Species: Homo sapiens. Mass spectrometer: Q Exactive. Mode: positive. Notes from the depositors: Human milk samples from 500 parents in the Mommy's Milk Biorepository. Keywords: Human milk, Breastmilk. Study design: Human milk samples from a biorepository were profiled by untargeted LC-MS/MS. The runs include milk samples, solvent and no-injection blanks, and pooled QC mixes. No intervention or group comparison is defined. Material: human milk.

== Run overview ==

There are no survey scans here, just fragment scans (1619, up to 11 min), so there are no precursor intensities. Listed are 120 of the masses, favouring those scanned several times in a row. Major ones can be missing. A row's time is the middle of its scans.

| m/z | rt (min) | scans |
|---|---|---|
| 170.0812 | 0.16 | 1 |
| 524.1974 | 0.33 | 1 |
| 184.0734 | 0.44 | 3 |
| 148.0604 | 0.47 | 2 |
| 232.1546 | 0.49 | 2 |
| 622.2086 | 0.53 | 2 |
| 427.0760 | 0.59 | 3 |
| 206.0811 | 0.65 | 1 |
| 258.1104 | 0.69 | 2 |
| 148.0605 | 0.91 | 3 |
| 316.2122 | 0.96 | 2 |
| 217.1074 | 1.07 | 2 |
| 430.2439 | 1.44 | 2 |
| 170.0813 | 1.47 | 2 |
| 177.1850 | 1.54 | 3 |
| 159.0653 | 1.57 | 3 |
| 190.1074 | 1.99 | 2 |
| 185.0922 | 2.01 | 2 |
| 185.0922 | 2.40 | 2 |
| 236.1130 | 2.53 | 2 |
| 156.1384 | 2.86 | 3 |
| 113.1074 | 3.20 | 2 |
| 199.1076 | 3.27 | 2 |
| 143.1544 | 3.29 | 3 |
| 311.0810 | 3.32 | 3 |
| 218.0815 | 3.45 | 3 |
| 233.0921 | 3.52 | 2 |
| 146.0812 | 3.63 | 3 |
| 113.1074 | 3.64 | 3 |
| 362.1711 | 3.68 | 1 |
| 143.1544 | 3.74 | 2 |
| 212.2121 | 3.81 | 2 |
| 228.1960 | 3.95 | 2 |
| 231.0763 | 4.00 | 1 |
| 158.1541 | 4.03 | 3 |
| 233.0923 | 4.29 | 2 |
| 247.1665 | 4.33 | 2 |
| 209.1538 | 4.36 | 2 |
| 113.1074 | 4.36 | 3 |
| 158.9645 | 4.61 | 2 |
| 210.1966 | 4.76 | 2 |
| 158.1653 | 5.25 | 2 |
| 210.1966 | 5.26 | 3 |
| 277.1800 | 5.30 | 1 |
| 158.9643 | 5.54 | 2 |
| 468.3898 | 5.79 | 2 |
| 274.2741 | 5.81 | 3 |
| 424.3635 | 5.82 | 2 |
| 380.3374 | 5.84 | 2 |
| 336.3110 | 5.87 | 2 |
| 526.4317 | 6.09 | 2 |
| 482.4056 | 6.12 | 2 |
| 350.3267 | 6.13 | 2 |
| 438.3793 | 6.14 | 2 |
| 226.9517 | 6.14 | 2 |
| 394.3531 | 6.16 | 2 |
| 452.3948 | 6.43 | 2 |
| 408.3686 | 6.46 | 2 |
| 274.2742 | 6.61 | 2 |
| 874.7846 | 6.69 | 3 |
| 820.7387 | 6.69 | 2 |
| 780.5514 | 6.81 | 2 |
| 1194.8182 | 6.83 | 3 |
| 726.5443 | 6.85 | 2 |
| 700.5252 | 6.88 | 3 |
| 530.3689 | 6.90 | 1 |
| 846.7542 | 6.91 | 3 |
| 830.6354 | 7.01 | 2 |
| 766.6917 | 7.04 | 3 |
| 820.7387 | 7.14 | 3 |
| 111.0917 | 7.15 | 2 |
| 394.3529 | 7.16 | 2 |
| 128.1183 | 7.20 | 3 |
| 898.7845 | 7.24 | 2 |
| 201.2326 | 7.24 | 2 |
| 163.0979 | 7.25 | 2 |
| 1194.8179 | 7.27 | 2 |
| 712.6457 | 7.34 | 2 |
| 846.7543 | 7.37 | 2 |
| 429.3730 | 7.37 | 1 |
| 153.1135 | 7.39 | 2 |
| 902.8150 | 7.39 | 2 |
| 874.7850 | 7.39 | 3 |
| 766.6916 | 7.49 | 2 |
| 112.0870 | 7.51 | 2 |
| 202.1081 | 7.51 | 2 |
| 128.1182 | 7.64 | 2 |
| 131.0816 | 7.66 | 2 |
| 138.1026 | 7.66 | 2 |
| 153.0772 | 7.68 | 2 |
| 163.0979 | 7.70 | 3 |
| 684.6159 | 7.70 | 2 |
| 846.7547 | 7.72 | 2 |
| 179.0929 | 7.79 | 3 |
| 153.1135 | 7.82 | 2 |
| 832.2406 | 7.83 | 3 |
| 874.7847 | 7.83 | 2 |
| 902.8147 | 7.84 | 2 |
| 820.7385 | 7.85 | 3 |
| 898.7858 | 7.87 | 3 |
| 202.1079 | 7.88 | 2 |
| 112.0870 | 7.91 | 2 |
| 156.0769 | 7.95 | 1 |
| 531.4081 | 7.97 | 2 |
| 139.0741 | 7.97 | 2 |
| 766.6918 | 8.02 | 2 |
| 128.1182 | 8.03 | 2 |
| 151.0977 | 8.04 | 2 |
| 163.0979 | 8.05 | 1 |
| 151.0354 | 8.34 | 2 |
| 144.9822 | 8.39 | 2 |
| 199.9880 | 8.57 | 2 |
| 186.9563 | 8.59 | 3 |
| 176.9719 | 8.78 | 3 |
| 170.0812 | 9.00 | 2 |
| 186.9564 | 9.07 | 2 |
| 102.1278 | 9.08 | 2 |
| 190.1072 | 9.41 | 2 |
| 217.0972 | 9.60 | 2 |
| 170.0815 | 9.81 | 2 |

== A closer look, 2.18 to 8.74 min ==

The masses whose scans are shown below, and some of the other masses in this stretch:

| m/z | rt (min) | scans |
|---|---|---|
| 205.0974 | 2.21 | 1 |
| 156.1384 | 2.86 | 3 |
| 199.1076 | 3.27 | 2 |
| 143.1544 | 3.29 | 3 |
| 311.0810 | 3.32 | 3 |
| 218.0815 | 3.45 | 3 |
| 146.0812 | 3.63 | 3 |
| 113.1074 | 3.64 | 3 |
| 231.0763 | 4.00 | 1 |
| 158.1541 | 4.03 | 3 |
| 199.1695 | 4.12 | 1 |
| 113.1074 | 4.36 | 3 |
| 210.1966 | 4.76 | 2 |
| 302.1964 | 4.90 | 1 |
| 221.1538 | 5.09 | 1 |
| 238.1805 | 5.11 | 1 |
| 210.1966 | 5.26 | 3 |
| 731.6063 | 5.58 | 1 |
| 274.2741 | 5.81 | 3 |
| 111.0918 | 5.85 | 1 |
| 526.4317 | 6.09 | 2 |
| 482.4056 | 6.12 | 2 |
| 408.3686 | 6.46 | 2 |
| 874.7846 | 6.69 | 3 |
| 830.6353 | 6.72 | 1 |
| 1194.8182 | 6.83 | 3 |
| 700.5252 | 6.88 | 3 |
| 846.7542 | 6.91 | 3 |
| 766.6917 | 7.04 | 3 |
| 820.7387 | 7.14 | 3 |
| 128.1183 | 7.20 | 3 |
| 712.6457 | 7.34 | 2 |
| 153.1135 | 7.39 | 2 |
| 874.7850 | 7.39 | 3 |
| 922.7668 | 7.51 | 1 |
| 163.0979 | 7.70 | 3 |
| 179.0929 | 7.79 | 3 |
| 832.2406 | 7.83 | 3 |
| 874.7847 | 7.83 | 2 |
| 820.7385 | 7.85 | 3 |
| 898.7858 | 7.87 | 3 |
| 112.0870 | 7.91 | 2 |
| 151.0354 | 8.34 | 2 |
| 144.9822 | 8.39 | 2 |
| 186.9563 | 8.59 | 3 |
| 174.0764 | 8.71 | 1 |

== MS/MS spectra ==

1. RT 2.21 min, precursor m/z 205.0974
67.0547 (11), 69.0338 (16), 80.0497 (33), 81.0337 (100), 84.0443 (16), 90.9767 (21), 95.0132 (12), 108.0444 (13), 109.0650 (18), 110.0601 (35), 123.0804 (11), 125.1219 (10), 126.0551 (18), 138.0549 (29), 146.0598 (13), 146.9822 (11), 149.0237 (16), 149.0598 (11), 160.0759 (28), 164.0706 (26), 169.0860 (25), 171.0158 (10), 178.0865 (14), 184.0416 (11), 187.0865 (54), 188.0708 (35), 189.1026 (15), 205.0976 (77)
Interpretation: C11H13N2O2+; most likely C11H12N2O2 as [M+H]+. No structure assigned.
Fragment ions:
  205.0976 C11H13N2O2+ (precursor)
  188.0708 C11H10NO2+
  187.0865 C11H11N2O+
  178.0865 C10H12NO2+
  164.0706 C9H10NO2+
  160.0759 C10H10NO+
  149.0598 C9H9O2+
  146.0598 C9H8NO+
  138.0549 C7H8NO2+
  126.0551 C6H8NO2+
  123.0804 C8H11O+
  110.0601 C6H8NO+
  109.0650 C7H9O+
  108.0444 C6H6NO+
  95.0132 C5H3O2+
  84.0443 C4H6NO+
  81.0337 C5H5O+
  80.0497 C5H6N+
  69.0338 C4H5O+
  67.0547 C5H7+

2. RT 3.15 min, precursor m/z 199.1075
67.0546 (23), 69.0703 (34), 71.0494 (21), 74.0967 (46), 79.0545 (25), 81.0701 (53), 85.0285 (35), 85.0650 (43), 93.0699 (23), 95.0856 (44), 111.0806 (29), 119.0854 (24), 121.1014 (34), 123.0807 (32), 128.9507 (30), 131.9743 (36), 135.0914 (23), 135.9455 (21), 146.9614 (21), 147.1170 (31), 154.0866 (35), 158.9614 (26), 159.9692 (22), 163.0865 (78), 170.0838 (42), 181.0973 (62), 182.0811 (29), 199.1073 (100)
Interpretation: Ion formula probably C9H15N2O3+.
Fragment ions:
  199.1073 C9H15N2O3+ (precursor)
  182.0811 C9H12NO3+
  181.0973 C9H13N2O2+
  163.0865 C9H11N2O+
  154.0866 C8H12NO2+
  135.0914 C8H11N2+
  123.0807 C8H11O+
  111.0806 C7H11O+
  95.0856 C7H11+
  93.0699 C7H9+
  85.0650 C5H9O+
  85.0285 C4H5O2+
  81.0701 C6H9+
  79.0545 C6H7+
  74.0967 C4H12N+
  71.0494 C4H7O+
  69.0703 C5H9+
  67.0546 C5H7+
Chance of each structure for C9H14N2O3 [M+H]+:
  0.16 Metharbital, CCC1(CC)C(=O)NC(=O)N(C)C1=O
  0.84 other

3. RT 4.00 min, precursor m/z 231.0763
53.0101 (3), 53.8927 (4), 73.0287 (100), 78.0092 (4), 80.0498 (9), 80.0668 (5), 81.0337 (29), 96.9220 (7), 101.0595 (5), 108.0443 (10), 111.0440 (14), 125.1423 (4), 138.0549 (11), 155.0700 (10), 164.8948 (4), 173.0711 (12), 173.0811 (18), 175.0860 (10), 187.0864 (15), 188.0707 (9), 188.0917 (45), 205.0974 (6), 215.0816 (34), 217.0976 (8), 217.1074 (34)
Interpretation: Ion formula probably C12H11N2O3+. Another ion of the same compound would help confirm this.
Fragment ions:
  188.0707 C11H10NO2+
  187.0864 C11H11N2O+
  175.0860 C10H11N2O+
  173.0711 C10H9N2O+
  138.0549 C7H8NO2+
  111.0440 C6H7O2+
  108.0443 C6H6NO+
  81.0337 C5H5O+
  80.0498 C5H6N+
  73.0287 C3H5O2+

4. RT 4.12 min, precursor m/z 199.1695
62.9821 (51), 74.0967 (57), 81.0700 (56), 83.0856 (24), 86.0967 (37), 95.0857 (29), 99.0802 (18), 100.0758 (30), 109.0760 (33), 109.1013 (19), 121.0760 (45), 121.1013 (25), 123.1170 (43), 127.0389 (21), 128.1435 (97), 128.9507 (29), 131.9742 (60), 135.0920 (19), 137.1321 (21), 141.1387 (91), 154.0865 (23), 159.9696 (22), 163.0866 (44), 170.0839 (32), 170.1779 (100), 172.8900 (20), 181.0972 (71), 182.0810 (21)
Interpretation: Low-mass fragments fit 141.1387 C8H17N2+, 137.1321 C10H17+, 128.1435 C8H18N+, 123.1170 C9H15+, 109.1013 C8H13+, 99.0802 C6H11O+, 95.0857 C7H11+, 83.0856 C6H11+, 81.0700 C6H9+. Formula: undetermined. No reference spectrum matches.

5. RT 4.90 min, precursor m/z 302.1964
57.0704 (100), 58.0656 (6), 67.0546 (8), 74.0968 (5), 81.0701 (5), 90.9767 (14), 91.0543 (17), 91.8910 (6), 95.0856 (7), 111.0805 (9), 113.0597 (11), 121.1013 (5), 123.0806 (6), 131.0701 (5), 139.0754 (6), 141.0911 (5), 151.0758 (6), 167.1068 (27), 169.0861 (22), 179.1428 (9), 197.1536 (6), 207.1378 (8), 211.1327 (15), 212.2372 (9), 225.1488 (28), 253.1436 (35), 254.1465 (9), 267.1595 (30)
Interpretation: C15H28NO5+; most likely C15H24O5 as [M+NH4]+. No structure assigned.
Fragment ions:
  267.1595 C15H23O4+
  253.1436 C14H21O4+
  225.1488 C13H21O3+
  211.1327 C12H19O3+
  207.1378 C13H19O2+
  197.1536 C12H21O2+
  179.1428 C12H19O+
  169.0861 C9H13O3+
  167.1068 C10H15O2+
  151.0758 C9H11O2+
  141.0911 C8H13O2+
  139.0754 C8H11O2+
  131.0701 C6H11O3+
  123.0806 C8H11O+
  121.1013 C9H13+
  113.0597 C6H9O2+
  111.0805 C7H11O+
  95.0856 C7H11+
  91.0543 C7H7+
  81.0701 C6H9+
  67.0546 C5H7+
  57.0704 C4H9+

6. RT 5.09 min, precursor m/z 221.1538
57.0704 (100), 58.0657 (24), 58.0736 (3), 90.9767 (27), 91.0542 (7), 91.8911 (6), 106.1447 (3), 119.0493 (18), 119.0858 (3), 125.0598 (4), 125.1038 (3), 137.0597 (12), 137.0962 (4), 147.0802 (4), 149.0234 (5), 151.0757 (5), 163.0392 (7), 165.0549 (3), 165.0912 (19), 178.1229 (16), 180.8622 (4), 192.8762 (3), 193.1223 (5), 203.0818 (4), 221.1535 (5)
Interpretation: [M+H]+ of C14H20O2, probably 2,6-Di-tert-butyl-1,4-benzoquinone, CC(C)(C)C1=CC(=O)C=C(C(C)(C)C)C1=O.
Fragment ions:
  221.1535 C14H21O2+ (precursor)
  193.1223 C12H17O2+
  165.0912 C10H13O2+
  151.0757 C9H11O2+
  137.0597 C8H9O2+
  119.0493 C8H7O+
  91.0542 C7H7+
  57.0704 C4H9+
Chance of each structure for C14H20O2 [M+H]+:
  0.82 2,6-Di-tert-butyl-1,4-benzoquinone, CC(C)(C)C1=CC(=O)C=C(C(C)(C)C)C1=O
  0.07 CC(C)(C)C1=CC(=O)C(C(C)(C)C)=CC1=O
  0.11 other

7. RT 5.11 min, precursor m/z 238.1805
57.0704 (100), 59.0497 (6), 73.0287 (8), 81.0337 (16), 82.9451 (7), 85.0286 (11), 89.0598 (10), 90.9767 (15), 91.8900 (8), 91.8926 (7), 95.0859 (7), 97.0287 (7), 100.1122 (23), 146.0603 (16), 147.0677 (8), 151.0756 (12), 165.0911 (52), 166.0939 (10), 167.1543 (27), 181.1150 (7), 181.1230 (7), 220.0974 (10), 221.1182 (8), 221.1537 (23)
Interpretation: Elutes with scan 6, and the two masses fit one molecule, C14H20O2, as [M+H]+ there and [M+NH4]+ here. The ion is then C14H24NO2+.
Fragment ions:
  221.1537 C14H21O2+
  181.1230 C11H17O2+
  165.0911 C10H13O2+
  151.0756 C9H11O2+
  97.0287 C5H5O2+
  95.0859 C7H11+
  85.0286 C4H5O2+
  81.0337 C5H5O+
  73.0287 C3H5O2+
  59.0497 C3H7O+
  57.0704 C4H9+

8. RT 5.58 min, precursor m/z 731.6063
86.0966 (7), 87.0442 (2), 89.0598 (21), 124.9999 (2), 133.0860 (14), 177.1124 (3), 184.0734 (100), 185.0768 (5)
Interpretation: Level 3: SM 36:1;O2 | C41H83N2O6P | [M+H]+. Only the total of carbons and double bonds is known.
Fragment ions:
  184.0734 C5H15NO4P+
  86.0966 C5H12N+

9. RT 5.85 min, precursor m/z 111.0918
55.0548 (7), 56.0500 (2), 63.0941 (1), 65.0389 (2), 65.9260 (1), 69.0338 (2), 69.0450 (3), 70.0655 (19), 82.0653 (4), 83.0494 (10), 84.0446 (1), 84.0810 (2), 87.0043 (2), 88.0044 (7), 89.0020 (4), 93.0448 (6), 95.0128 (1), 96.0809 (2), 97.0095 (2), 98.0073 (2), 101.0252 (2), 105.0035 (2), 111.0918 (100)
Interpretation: Composition C6H11N2+; not identified further.
Fragment ions:
  111.0918 C6H11N2+ (precursor)
  84.0810 C5H10N+
  82.0653 C5H8N+
  70.0655 C4H8N+
  69.0450 C3H5N2+
  65.0389 C5H5+
  56.0500 C3H6N+
  55.0548 C4H7+

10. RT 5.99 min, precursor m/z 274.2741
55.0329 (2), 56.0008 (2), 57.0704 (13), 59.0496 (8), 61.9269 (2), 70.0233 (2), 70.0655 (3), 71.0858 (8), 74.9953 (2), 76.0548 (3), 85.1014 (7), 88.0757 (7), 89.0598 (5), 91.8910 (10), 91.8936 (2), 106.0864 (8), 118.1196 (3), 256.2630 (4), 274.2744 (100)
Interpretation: Composition C16H36NO2+; not identified further.
Fragment ions:
  274.2744 C16H36NO2+ (precursor)
  256.2630 C16H34NO+
  106.0864 C4H12NO2+
  88.0757 C4H10NO+
  85.1014 C6H13+
  71.0858 C5H11+
  70.0655 C4H8N+
  59.0496 C3H7O+
  57.0704 C4H9+

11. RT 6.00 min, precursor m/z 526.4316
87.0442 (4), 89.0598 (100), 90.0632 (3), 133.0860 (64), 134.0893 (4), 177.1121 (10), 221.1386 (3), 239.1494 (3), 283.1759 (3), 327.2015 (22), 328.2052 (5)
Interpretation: C27H60NO8+; most likely C27H56O8 as [M+NH4]+. No structure assigned. Likely class: Organooxygen compounds.
Fragment ions:
  327.2015 C14H31O8+
  87.0442 C4H7O2+
Chance of each structure for C27H56O8 [M+NH4]+:
  0.19 CCCCCCCCCCCCCOCCOCCOCCOCCOCCOCCOCCO
  0.10 CCCCCCCCCCCC(C)OCCOCCOCCOCCOCCOCCOCCO (in silico)
  0.71 other

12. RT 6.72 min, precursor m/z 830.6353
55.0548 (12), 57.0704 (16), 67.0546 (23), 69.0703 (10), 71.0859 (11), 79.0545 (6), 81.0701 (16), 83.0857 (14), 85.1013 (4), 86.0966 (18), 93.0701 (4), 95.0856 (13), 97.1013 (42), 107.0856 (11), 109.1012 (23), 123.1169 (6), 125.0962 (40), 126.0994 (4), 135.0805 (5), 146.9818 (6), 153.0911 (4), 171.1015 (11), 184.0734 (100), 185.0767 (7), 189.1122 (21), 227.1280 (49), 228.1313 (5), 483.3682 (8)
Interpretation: Low-mass fragments fit 171.1015 C9H15O3+, 135.0805 C9H11O+, 125.0962 C8H13O+, 123.1169 C9H15+, 109.1012 C8H13+, 107.0856 C8H11+, 97.1013 C7H13+, 95.0856 C7H11+, 86.0966 C5H12N+, 83.0857 C6H11+, 81.0701 C6H9+, 79.0545 C6H7+, 71.0859 C5H11+, 69.0703 C5H9+, 67.0546 C5H7+. Formula: undetermined. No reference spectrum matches.

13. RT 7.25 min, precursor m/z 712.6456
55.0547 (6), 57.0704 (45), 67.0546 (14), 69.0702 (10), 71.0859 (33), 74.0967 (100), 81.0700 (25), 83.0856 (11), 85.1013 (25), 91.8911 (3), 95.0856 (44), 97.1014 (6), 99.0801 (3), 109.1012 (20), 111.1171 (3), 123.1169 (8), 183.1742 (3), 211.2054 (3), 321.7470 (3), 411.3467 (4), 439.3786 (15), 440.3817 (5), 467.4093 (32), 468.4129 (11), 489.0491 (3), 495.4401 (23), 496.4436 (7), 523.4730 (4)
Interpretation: Composition C43H86NO6+; not identified further. Likely class: Glycerolipids.
Fragment ions:
  495.4401 C31H59O4+
  467.4093 C29H55O4+
  439.3786 C27H51O4+
  123.1169 C9H15+
  109.1012 C8H13+
  97.1014 C7H13+
  95.0856 C7H11+
  85.1013 C6H13+
  83.0856 C6H11+
  81.0700 C6H9+
  71.0859 C5H11+
  69.0702 C5H9+
  67.0546 C5H7+
  57.0704 C4H9+
  55.0547 C4H7+

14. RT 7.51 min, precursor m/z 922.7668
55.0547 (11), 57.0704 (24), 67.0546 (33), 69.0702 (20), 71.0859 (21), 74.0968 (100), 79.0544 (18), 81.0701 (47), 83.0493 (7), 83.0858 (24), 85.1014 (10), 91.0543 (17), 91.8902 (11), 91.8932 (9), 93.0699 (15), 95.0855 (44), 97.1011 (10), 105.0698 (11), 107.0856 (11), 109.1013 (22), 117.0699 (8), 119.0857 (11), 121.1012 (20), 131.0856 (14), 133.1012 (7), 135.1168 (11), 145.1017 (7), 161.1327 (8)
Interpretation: Low-mass fragments fit 161.1327 C12H17+, 145.1017 C11H13+, 135.1168 C10H15+, 133.1012 C10H13+, 131.0856 C10H11+, 121.1012 C9H13+, 119.0857 C9H11+, 117.0699 C9H9+, 109.1013 C8H13+, 107.0856 C8H11+, 105.0698 C8H9+, 97.1011 C7H13+, 95.0855 C7H11+, 93.0699 C7H9+, 91.0543 C7H7+, 85.1014 C6H13+, 83.0858 C6H11+, 83.0493 C5H7O+, 81.0701 C6H9+, 79.0544 C6H7+, 74.0968 C4H12N+, 71.0859 C5H11+, 69.0702 C5H9+, 67.0546 C5H7+, 55.0547 C4H7+. Formula: undetermined. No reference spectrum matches.

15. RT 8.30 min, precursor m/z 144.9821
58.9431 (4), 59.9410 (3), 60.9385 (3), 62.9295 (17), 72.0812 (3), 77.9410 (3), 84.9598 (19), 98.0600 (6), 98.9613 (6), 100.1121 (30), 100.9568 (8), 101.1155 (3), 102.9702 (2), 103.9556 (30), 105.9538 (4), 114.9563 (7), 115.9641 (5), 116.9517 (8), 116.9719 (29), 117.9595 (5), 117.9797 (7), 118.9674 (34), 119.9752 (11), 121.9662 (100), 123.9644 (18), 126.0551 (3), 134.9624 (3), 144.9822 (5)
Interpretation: Reads as inorganic or metal-containing ion.

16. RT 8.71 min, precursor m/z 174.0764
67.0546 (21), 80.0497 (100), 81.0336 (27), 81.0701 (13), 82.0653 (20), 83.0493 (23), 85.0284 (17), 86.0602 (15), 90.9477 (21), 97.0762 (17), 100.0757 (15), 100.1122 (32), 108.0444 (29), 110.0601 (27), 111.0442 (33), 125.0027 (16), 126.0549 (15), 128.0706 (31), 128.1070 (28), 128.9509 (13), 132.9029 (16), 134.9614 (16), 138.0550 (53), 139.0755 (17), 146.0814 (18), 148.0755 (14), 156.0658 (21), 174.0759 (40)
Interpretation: Composition C7H12NO4+; not identified further.
Fragment ions:
  174.0759 C7H12NO4+ (precursor)
  156.0658 C7H10NO3+
  146.0814 C6H12NO3+
  138.0550 C7H8NO2+
  128.0706 C6H10NO2+
  126.0549 C6H8NO2+
  111.0442 C6H7O2+
  110.0601 C6H8NO+
  108.0444 C6H6NO+
  100.0757 C5H10NO+
  86.0602 C4H8NO+
  85.0284 C4H5O2+
  83.0493 C5H7O+
  82.0653 C5H8N+
  81.0701 C6H9+
  81.0336 C5H5O+
  80.0497 C5H6N+
  67.0546 C5H7+

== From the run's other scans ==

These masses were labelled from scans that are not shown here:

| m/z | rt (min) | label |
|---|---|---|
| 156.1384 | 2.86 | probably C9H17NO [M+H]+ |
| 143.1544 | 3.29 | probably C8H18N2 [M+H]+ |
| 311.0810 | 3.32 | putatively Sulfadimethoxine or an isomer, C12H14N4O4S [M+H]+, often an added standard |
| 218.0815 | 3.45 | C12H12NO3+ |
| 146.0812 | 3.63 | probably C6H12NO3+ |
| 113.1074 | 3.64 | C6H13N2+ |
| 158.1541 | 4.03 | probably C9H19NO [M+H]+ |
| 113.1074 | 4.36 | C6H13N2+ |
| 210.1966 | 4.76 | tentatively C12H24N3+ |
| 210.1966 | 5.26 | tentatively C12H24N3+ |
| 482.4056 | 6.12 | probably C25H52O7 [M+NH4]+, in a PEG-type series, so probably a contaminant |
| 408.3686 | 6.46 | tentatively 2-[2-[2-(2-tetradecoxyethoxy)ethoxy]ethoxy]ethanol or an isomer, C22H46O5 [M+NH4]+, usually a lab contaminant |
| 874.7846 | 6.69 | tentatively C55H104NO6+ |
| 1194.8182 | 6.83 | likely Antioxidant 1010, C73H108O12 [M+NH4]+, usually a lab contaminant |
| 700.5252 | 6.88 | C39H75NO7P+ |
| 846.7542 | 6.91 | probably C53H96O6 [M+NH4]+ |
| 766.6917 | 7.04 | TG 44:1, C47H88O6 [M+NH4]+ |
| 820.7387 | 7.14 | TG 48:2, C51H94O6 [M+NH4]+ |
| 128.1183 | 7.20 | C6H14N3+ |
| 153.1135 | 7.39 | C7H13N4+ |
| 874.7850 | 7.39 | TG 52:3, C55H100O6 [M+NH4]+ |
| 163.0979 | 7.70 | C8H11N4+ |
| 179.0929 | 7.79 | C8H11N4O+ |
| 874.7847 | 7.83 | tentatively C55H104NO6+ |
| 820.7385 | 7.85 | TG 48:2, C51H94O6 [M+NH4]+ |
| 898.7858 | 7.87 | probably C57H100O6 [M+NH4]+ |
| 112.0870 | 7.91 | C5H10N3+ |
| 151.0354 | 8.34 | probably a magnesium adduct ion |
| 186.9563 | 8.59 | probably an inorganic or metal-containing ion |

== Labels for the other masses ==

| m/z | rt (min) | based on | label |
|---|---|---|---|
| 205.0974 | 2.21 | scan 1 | probably C11H12N2O2 [M+H]+ |
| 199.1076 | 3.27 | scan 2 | tentatively C9H15N2O3+ |
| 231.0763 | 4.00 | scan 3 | tentatively C12H11N2O3+ |
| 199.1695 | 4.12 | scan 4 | unknown |
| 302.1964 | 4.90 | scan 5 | probably C15H24O5 [M+NH4]+ |
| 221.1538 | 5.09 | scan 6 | likely 2,6-Di-tert-butyl-1,4-benzoquinone, C14H20O2 [M+H]+, usually a lab contaminant |
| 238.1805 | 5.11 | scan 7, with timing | probably [M+NH4]+ of the molecule that gives 221.1538 (likely 2,6-Di-tert-butyl-1,4-benzoquinone), usually a lab contaminant |
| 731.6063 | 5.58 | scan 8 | SM 36:1;O2, C41H83N2O6P [M+H]+ |
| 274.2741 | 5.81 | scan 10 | C16H36NO2+ |
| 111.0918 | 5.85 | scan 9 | C6H11N2+ |
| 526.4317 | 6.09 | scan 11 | probably C27H56O8 [M+NH4]+, in a PEG-type series, so probably a contaminant |
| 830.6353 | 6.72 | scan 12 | unknown |
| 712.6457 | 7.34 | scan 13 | C43H86NO6+ |
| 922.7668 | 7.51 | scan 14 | unknown |
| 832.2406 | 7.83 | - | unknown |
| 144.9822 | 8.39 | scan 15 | probably an inorganic or metal-containing ion |
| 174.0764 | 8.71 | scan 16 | C7H12NO4+ |

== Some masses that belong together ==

- At 5.09 min, 2 masses probably come from one molecule, likely 2,6-Di-tert-butyl-1,4-benzoquinone (C14H20O2), usually a lab contaminant: 221.1538 [M+H]+ and 238.1805 [M+NH4]+.